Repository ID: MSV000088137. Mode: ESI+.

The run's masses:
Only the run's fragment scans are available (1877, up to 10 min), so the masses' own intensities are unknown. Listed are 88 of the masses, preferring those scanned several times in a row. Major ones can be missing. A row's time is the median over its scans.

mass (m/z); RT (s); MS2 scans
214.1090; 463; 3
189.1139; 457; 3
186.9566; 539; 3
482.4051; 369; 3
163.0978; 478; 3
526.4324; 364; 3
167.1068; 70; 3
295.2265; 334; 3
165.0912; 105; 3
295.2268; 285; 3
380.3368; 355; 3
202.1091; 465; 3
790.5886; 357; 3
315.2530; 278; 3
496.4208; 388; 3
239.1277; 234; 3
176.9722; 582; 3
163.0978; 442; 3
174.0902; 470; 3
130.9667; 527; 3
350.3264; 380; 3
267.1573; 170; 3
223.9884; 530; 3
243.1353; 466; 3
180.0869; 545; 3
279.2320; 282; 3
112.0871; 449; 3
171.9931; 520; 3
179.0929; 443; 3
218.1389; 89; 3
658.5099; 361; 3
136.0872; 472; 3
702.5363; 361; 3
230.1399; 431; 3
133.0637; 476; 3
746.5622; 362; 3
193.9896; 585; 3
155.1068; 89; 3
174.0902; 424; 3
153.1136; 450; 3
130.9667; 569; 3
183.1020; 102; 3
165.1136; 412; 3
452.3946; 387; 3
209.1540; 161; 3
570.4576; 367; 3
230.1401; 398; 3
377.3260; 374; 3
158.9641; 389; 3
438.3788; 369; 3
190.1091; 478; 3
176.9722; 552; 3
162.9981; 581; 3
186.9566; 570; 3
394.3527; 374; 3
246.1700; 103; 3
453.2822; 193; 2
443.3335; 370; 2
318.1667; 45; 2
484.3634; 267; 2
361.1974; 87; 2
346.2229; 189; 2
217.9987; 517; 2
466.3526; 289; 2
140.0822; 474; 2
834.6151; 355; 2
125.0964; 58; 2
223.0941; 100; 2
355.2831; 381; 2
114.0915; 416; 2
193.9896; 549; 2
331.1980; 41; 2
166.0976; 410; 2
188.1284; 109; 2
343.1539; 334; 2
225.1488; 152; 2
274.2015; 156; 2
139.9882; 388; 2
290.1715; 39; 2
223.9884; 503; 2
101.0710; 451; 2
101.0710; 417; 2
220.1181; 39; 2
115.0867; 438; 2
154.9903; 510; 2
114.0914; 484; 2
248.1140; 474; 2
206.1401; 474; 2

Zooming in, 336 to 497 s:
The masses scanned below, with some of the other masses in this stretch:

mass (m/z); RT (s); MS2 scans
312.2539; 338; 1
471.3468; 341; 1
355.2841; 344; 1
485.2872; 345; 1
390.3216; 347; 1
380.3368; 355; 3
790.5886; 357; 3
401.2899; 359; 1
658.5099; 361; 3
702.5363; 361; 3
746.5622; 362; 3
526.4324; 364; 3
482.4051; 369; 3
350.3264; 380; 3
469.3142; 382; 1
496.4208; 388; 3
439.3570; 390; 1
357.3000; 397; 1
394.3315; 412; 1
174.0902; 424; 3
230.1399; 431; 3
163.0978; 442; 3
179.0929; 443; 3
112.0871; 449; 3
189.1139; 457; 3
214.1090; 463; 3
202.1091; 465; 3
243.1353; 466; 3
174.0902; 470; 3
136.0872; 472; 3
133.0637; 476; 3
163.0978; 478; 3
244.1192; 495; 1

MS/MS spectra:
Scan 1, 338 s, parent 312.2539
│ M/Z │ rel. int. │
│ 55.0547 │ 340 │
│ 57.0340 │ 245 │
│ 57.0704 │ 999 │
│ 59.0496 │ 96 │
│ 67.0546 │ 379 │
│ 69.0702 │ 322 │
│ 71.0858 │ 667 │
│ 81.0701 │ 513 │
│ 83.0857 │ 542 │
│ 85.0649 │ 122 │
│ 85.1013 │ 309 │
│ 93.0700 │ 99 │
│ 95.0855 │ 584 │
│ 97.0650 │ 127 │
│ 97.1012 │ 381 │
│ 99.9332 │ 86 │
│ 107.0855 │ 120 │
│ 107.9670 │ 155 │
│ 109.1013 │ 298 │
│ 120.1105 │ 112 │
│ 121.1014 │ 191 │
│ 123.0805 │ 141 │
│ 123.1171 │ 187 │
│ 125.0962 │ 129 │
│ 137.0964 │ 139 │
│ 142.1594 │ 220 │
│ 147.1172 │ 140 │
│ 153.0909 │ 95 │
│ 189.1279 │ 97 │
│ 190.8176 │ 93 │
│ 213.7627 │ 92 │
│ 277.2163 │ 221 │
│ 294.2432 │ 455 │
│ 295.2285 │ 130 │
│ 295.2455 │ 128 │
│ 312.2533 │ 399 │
Composition C18H34NO3+; not identified further. A better scan would help confirm this. Estimated probability 0.92.
Peak assignments: 312.2533 C18H34NO3+ (precursor); 294.2432 C18H32NO2+ (H2O lost); 277.2163 C18H29O2+ (H2O + NH3 lost); 153.0909 C9H13O2+; 147.1172 C11H15+; 142.1594 C9H20N+; 137.0964 C9H13O+; 125.0962 C8H13O+; 123.1171 C9H15+; 123.0805 C8H11O+; 121.1014 C9H13+; 109.1013 C8H13+; 107.0855 C8H11+; 97.1012 C7H13+; 97.0650 C6H9O+; 95.0855 C7H11+; 93.0700 C7H9+; 85.1013 C6H13+; 85.0649 C5H9O+; 83.0857 C6H11+; 81.0701 C6H9+; 71.0858 C5H11+; 69.0702 C5H9+; 67.0546 C5H7+; 59.0496 C3H7O+; 57.0704 C4H9+; 57.0340 C3H5O+; 55.0547 C4H7+

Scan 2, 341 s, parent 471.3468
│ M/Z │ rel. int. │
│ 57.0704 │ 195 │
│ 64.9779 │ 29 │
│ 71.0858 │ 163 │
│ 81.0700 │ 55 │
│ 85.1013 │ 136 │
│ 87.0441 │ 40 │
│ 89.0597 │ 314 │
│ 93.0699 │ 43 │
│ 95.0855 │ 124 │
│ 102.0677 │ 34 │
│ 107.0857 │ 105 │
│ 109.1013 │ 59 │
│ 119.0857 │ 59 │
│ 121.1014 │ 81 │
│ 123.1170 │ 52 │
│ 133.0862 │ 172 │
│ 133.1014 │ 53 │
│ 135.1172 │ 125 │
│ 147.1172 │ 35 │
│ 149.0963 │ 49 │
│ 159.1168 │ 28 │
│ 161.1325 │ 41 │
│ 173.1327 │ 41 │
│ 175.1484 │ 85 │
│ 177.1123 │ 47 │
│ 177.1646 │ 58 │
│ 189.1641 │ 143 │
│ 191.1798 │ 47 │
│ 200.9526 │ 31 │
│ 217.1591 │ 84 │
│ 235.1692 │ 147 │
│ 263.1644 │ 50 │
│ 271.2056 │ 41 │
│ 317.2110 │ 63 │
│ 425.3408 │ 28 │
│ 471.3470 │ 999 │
Composition C30H47O4+; not identified further. Estimated probability 1.00.
Peak assignments: 471.3470 C30H47O4+ (precursor); 425.3408 C29H45O2+ (CH2O2 lost); 317.2110 C20H29O3+; 271.2056 C19H27O+; 263.1644 C16H23O3+; 235.1692 C15H23O2+; 217.1591 C15H21O+; 191.1798 C14H23+; 189.1641 C14H21+; 177.1646 C13H21+; 175.1484 C13H19+; 173.1327 C13H17+; 161.1325 C12H17+; 159.1168 C12H15+; 149.0963 C10H13O+; 147.1172 C11H15+; 135.1172 C10H15+; 133.1014 C10H13+; 123.1170 C9H15+; 121.1014 C9H13+; 119.0857 C9H11+; 109.1013 C8H13+; 107.0857 C8H11+; 95.0855 C7H11+; 93.0699 C7H9+; 87.0441 C4H7O2+; 85.1013 C6H13+; 81.0700 C6H9+; 71.0858 C5H11+; 57.0704 C4H9+
Structure candidates for C30H46O4 [M+H]+, most likely first: enoxolone, CC1(C(=O)O)CCC2(C)CCC3(C)C(=CC(=O)C4C5(C)CCC(O)C(C)(C)C5CCC43C)C2C1 11%; Koetjapic acid, C=C(C)C1CCC2(C)C(CC=C3C4CC(C)(C(=O)O)CCC4(C)CCC32C)C1(C)CCC(=O)O 9%; C=C(C)C1CCC2(C(=O)O)CCC3(C)C(CCC4C(C)(CCC(=O)O)C(C(=C)C)CCC43C)C12 6%; not listed 74%

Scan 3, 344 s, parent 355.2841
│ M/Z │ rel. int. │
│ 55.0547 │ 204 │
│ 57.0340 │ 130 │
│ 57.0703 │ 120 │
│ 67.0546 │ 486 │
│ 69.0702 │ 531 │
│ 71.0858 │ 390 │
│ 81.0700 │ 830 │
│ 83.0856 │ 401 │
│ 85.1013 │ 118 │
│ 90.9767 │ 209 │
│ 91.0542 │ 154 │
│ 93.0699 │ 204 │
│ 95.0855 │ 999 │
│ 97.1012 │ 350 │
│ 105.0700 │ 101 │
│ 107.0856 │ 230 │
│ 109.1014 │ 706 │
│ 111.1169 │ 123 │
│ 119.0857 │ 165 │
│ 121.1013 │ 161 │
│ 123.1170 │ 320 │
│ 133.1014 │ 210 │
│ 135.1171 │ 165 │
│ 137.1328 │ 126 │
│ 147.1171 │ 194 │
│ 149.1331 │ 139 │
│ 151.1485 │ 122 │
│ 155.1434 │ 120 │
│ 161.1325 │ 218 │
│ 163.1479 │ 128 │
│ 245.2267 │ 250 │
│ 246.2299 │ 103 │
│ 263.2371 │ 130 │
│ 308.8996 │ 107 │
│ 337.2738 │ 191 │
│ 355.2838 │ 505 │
C21H39O4+; most likely C21H38O4 as [M+H]+. No structure assigned. Estimated probability 0.94.
Peak assignments: 355.2838 C21H39O4+ (precursor); 337.2738 C21H37O3+ (H2O lost); 263.2371 C18H31O+ (C3H8O3 lost); 245.2267 C18H29+; 163.1479 C12H19+; 161.1325 C12H17+; 155.1434 C10H19O+; 151.1485 C11H19+; 149.1331 C11H17+; 147.1171 C11H15+; 137.1328 C10H17+; 135.1171 C10H15+; 133.1014 C10H13+; 123.1170 C9H15+; 121.1013 C9H13+; 119.0857 C9H11+; 111.1169 C8H15+; 109.1014 C8H13+; 107.0856 C8H11+; 105.0700 C8H9+; 97.1012 C7H13+; 95.0855 C7H11+; 93.0699 C7H9+; 91.0542 C7H7+; 85.1013 C6H13+; 83.0856 C6H11+; 81.0700 C6H9+; 71.0858 C5H11+; 69.0702 C5H9+; 67.0546 C5H7+; 57.0703 C4H9+; 57.0340 C3H5O+; 55.0547 C4H7+

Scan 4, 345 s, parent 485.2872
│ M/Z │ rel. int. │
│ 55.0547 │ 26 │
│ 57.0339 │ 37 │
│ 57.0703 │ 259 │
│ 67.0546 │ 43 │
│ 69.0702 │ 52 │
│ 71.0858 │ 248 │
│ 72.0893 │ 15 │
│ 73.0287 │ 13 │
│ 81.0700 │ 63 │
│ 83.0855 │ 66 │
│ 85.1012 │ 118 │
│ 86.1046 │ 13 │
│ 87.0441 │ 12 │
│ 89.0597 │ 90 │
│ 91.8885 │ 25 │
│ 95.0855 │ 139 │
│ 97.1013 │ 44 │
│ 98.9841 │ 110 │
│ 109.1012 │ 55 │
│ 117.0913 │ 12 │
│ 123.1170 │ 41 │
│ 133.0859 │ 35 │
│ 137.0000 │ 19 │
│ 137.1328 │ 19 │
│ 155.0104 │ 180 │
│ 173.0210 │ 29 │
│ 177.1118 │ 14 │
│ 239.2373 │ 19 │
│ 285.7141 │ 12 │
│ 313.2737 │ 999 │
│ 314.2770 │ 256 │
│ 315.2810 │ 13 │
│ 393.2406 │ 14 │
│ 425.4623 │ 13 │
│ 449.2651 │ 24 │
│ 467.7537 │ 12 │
A weak lead: LPG 16:0, C22H45O9P, [M+H]+. Estimated probability 0.66.
Peak assignments: 313.2737 C19H37O3+; 155.0104 C3H8O5P+; 123.1170 C9H15+; 109.1012 C8H13+; 98.9841 H4O4P+; 97.1013 C7H13+; 95.0855 C7H11+; 89.0597 C4H9O2+; 85.1012 C6H13+; 83.0855 C6H11+; 81.0700 C6H9+; 71.0858 C5H11+; 69.0702 C5H9+; 67.0546 C5H7+; 57.0703 C4H9+

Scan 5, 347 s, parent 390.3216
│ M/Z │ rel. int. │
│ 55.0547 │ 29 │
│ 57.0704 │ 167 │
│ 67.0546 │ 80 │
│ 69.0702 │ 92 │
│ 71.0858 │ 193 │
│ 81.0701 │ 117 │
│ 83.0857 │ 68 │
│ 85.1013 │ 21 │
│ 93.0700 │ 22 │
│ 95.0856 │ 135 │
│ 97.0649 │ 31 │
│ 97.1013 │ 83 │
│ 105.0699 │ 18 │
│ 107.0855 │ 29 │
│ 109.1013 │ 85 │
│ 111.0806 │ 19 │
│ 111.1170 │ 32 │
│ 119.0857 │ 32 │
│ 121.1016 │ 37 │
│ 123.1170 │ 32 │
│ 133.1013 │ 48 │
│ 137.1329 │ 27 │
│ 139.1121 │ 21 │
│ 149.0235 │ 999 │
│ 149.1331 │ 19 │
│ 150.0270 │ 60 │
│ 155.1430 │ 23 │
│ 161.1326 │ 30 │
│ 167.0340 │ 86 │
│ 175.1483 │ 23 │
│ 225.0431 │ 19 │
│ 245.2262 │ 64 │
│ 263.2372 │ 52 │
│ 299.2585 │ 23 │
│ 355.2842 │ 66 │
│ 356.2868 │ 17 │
Tentative composition C21H44NO5+. This ion alone may not settle the call.

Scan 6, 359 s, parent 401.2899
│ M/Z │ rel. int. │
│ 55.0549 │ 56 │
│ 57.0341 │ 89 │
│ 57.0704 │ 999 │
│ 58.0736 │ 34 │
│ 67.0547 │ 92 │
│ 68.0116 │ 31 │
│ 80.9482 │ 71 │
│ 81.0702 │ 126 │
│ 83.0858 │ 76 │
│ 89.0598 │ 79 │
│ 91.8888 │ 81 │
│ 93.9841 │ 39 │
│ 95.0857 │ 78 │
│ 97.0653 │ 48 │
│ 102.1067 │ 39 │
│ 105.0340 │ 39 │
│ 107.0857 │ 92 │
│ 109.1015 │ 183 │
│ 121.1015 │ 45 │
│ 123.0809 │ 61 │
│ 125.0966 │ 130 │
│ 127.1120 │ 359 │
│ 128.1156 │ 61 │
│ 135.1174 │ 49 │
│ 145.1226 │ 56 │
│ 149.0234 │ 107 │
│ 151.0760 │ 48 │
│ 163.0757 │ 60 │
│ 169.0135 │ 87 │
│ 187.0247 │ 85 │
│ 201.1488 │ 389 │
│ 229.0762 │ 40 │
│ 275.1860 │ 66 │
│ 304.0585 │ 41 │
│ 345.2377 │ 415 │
C22H41O6+; most likely C22H40O6 as [M+H]+. No structure assigned. Estimated probability 0.77.
Peak assignments: 275.1860 C14H27O5+; 201.1488 C11H21O3+; 163.0757 C10H11O2+; 151.0760 C9H11O2+; 149.0234 C8H5O3+; 145.1226 C8H17O2+; 135.1174 C10H15+; 127.1120 C8H15O+; 125.0966 C8H13O+; 123.0809 C8H11O+; 121.1015 C9H13+; 109.1015 C8H13+; 107.0857 C8H11+; 97.0653 C6H9O+; 95.0857 C7H11+; 83.0858 C6H11+; 81.0702 C6H9+; 67.0547 C5H7+; 57.0704 C4H9+; 57.0341 C3H5O+; 55.0549 C4H7+

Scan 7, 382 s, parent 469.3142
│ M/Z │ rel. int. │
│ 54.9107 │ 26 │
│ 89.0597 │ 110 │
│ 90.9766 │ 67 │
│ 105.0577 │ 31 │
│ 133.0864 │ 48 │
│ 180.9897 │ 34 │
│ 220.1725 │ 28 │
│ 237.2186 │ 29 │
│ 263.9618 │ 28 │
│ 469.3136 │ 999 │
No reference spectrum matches. No formula scored well. By mass alone: 133.0864 C6H13O3+, 89.0597 C4H9O2+. Possible markers: 133.0864 (polyethylene glycol unit), 89.0597 (polyethylene glycol unit).

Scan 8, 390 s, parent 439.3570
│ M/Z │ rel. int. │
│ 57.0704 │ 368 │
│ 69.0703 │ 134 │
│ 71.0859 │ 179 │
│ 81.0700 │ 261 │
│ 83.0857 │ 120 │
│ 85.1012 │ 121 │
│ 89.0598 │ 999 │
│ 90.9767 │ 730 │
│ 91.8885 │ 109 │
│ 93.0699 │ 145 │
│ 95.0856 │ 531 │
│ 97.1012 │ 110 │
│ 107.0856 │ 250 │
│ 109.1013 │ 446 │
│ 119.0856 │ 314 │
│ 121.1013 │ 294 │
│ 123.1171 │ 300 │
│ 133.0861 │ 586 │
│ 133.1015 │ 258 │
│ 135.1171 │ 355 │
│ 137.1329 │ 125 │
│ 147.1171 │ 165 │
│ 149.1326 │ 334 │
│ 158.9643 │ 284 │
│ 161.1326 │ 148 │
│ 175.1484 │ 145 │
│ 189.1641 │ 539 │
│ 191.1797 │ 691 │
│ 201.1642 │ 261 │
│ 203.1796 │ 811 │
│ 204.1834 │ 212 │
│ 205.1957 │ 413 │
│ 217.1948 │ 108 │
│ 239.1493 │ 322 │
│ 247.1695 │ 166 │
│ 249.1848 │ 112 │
Composition C30H47O2+; not identified further. Estimated probability 1.00. Class: Prenol lipids.
Peak assignments: 249.1848 C16H25O2+; 247.1695 C16H23O2+; 217.1948 C16H25+; 205.1957 C15H25+; 203.1796 C15H23+; 201.1642 C15H21+; 191.1797 C14H23+; 189.1641 C14H21+; 175.1484 C13H19+; 161.1326 C12H17+; 149.1326 C11H17+; 147.1171 C11H15+; 137.1329 C10H17+; 135.1171 C10H15+; 133.1015 C10H13+; 123.1171 C9H15+; 121.1013 C9H13+; 119.0856 C9H11+; 109.1013 C8H13+; 107.0856 C8H11+; 97.1012 C7H13+; 95.0856 C7H11+; 93.0699 C7H9+; 85.1012 C6H13+; 83.0857 C6H11+; 81.0700 C6H9+; 71.0859 C5H11+; 69.0703 C5H9+; 57.0704 C4H9+
Structure candidates, most likely first: Oleanolic acid, CC1(C)CCC2(C(=O)O)CCC3(C)C(=CCC4C5(C)CCC(O)C(C)(C)C5CCC43C)C2C1 as [M+H-H2O]+ 15%; CC1(C)CCC2(C(=O)O)CCC3(C)C(=CCC4C5(C)CC=CC(C)(C)C5CCC43C)C2C1 as [M+H]+ 8%; Ursolic acid (Malol), CC1CC(C(=O)O)C2CCC3(C)C(=CCC4C5(C)CCC(O)C(C)(C)C5CCC43C)C2C1C as [M+H-H2O]+ 6%; Betulinic Acid, C=C(C)C1CCC2(C(=O)O)CCC3(C)C(CCC4C5(C)CCC(O)C(C)(C)C5CCC43C)C12 as [M+H-H2O]+ 6%; CC1CCC2(C(=O)O)CCC3(C)C(=CCC4C5(C)CC=CC(C)(C)C5CCC43C)C2C1C as [M+H]+ 4%; not listed 61%

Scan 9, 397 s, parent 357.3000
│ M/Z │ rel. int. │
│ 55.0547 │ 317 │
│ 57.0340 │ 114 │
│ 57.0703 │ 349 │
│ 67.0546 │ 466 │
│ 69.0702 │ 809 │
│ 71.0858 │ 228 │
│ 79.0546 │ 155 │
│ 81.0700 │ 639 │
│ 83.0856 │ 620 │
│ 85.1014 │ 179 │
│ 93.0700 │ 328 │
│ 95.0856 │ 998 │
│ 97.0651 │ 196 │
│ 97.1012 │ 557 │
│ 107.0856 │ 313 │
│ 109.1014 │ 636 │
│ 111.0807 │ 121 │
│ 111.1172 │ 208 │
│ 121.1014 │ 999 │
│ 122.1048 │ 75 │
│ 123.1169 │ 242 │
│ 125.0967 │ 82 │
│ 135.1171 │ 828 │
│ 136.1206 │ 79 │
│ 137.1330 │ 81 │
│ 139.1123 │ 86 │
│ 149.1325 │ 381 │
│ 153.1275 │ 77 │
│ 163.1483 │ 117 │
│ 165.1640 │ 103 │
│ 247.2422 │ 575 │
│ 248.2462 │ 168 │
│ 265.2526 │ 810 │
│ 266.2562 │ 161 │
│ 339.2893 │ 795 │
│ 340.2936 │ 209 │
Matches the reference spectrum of MG 18:1: C21H40O4, ion [M+H]+.
Peak assignments: 339.2893 C21H39O3+ (H2O lost); 265.2526 C18H33O+ (C3H8O3 lost); 247.2422 C18H31+; 165.1640 C12H21+; 163.1483 C12H19+; 153.1275 C10H17O+; 149.1325 C11H17+; 139.1123 C9H15O+; 137.1330 C10H17+; 135.1171 C10H15+; 125.0967 C8H13O+; 123.1169 C9H15+; 121.1014 C9H13+; 111.1172 C8H15+; 111.0807 C7H11O+; 109.1014 C8H13+; 107.0856 C8H11+; 97.1012 C7H13+; 97.0651 C6H9O+; 95.0856 C7H11+; 93.0700 C7H9+; 85.1014 C6H13+; 83.0856 C6H11+; 81.0700 C6H9+; 79.0546 C6H7+; 71.0858 C5H11+; 69.0702 C5H9+; 67.0546 C5H7+; 57.0703 C4H9+; 57.0340 C3H5O+; 55.0547 C4H7+

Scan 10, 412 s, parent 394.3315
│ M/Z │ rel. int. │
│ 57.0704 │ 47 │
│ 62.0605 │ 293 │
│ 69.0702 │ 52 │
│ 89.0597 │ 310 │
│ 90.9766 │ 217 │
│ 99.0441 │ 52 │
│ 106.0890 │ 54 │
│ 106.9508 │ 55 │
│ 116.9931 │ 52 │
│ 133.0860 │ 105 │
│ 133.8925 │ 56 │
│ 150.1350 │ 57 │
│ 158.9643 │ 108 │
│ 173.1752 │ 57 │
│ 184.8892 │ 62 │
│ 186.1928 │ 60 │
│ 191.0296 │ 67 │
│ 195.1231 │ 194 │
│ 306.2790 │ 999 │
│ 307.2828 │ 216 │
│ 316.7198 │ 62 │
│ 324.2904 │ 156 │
A weak lead: FA 18:2 amide of leucine, C24H43NO3, [M+H]+. A better scan would help confirm this. Estimated probability 0.53.
Peak assignments: 324.2904 C20H38NO2+ (C4H6O lost); 306.2790 C20H36NO+ (C4H8O2 lost); 99.0441 C5H7O2+; 69.0702 C5H9+; 62.0605 C2H8NO+; 57.0704 C4H9+

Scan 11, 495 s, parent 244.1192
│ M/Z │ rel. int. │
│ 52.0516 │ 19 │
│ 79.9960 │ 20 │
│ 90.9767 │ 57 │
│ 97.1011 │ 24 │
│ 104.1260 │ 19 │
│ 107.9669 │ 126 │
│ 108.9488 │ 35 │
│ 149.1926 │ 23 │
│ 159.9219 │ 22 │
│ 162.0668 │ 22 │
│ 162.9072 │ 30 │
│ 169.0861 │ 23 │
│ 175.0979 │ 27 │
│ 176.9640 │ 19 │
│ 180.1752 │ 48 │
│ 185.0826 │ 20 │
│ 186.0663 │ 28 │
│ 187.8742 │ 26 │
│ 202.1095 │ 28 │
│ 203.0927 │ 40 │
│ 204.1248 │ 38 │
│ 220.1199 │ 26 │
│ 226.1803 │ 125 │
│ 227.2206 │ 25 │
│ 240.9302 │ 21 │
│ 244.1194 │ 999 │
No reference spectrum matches. No formula scored well. Losses from the precursor: C2H2O to 202.1095. By mass alone: 97.1011 C7H13+.

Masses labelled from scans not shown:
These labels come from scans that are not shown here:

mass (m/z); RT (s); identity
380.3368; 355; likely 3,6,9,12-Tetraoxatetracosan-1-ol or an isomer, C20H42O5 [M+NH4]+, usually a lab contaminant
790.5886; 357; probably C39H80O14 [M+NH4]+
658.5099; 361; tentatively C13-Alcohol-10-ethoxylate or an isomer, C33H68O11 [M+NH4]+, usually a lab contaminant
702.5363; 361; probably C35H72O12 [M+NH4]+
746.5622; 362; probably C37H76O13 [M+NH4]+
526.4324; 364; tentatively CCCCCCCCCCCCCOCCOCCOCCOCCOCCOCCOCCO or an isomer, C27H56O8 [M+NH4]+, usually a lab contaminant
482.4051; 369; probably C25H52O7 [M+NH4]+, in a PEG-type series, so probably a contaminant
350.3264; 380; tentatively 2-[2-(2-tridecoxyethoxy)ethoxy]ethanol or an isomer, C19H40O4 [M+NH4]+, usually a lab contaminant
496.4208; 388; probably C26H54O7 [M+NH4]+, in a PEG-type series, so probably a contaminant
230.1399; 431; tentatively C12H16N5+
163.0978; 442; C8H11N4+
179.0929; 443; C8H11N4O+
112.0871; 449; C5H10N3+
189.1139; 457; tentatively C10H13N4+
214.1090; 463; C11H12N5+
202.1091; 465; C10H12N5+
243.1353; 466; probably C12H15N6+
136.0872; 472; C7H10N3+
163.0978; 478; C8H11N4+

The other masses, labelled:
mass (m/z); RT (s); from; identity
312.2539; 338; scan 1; probably C18H34NO3+
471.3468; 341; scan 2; C30H47O4+
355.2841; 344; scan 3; probably C21H38O4 [M+H]+
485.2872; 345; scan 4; tentatively LPG 16:0, C22H45O9P [M+H]+
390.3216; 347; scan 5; tentatively C21H44NO5+
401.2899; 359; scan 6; probably C22H40O6 [M+H]+
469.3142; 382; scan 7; unlabelled
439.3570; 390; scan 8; C30H47O2+
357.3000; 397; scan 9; putatively MG 18:1, C21H40O4 [M+H]+
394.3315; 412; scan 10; tentatively FA 18:2 amide of leucine, C24H43NO3 [M+H]+
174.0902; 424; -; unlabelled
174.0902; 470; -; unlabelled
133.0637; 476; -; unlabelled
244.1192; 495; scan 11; unlabelled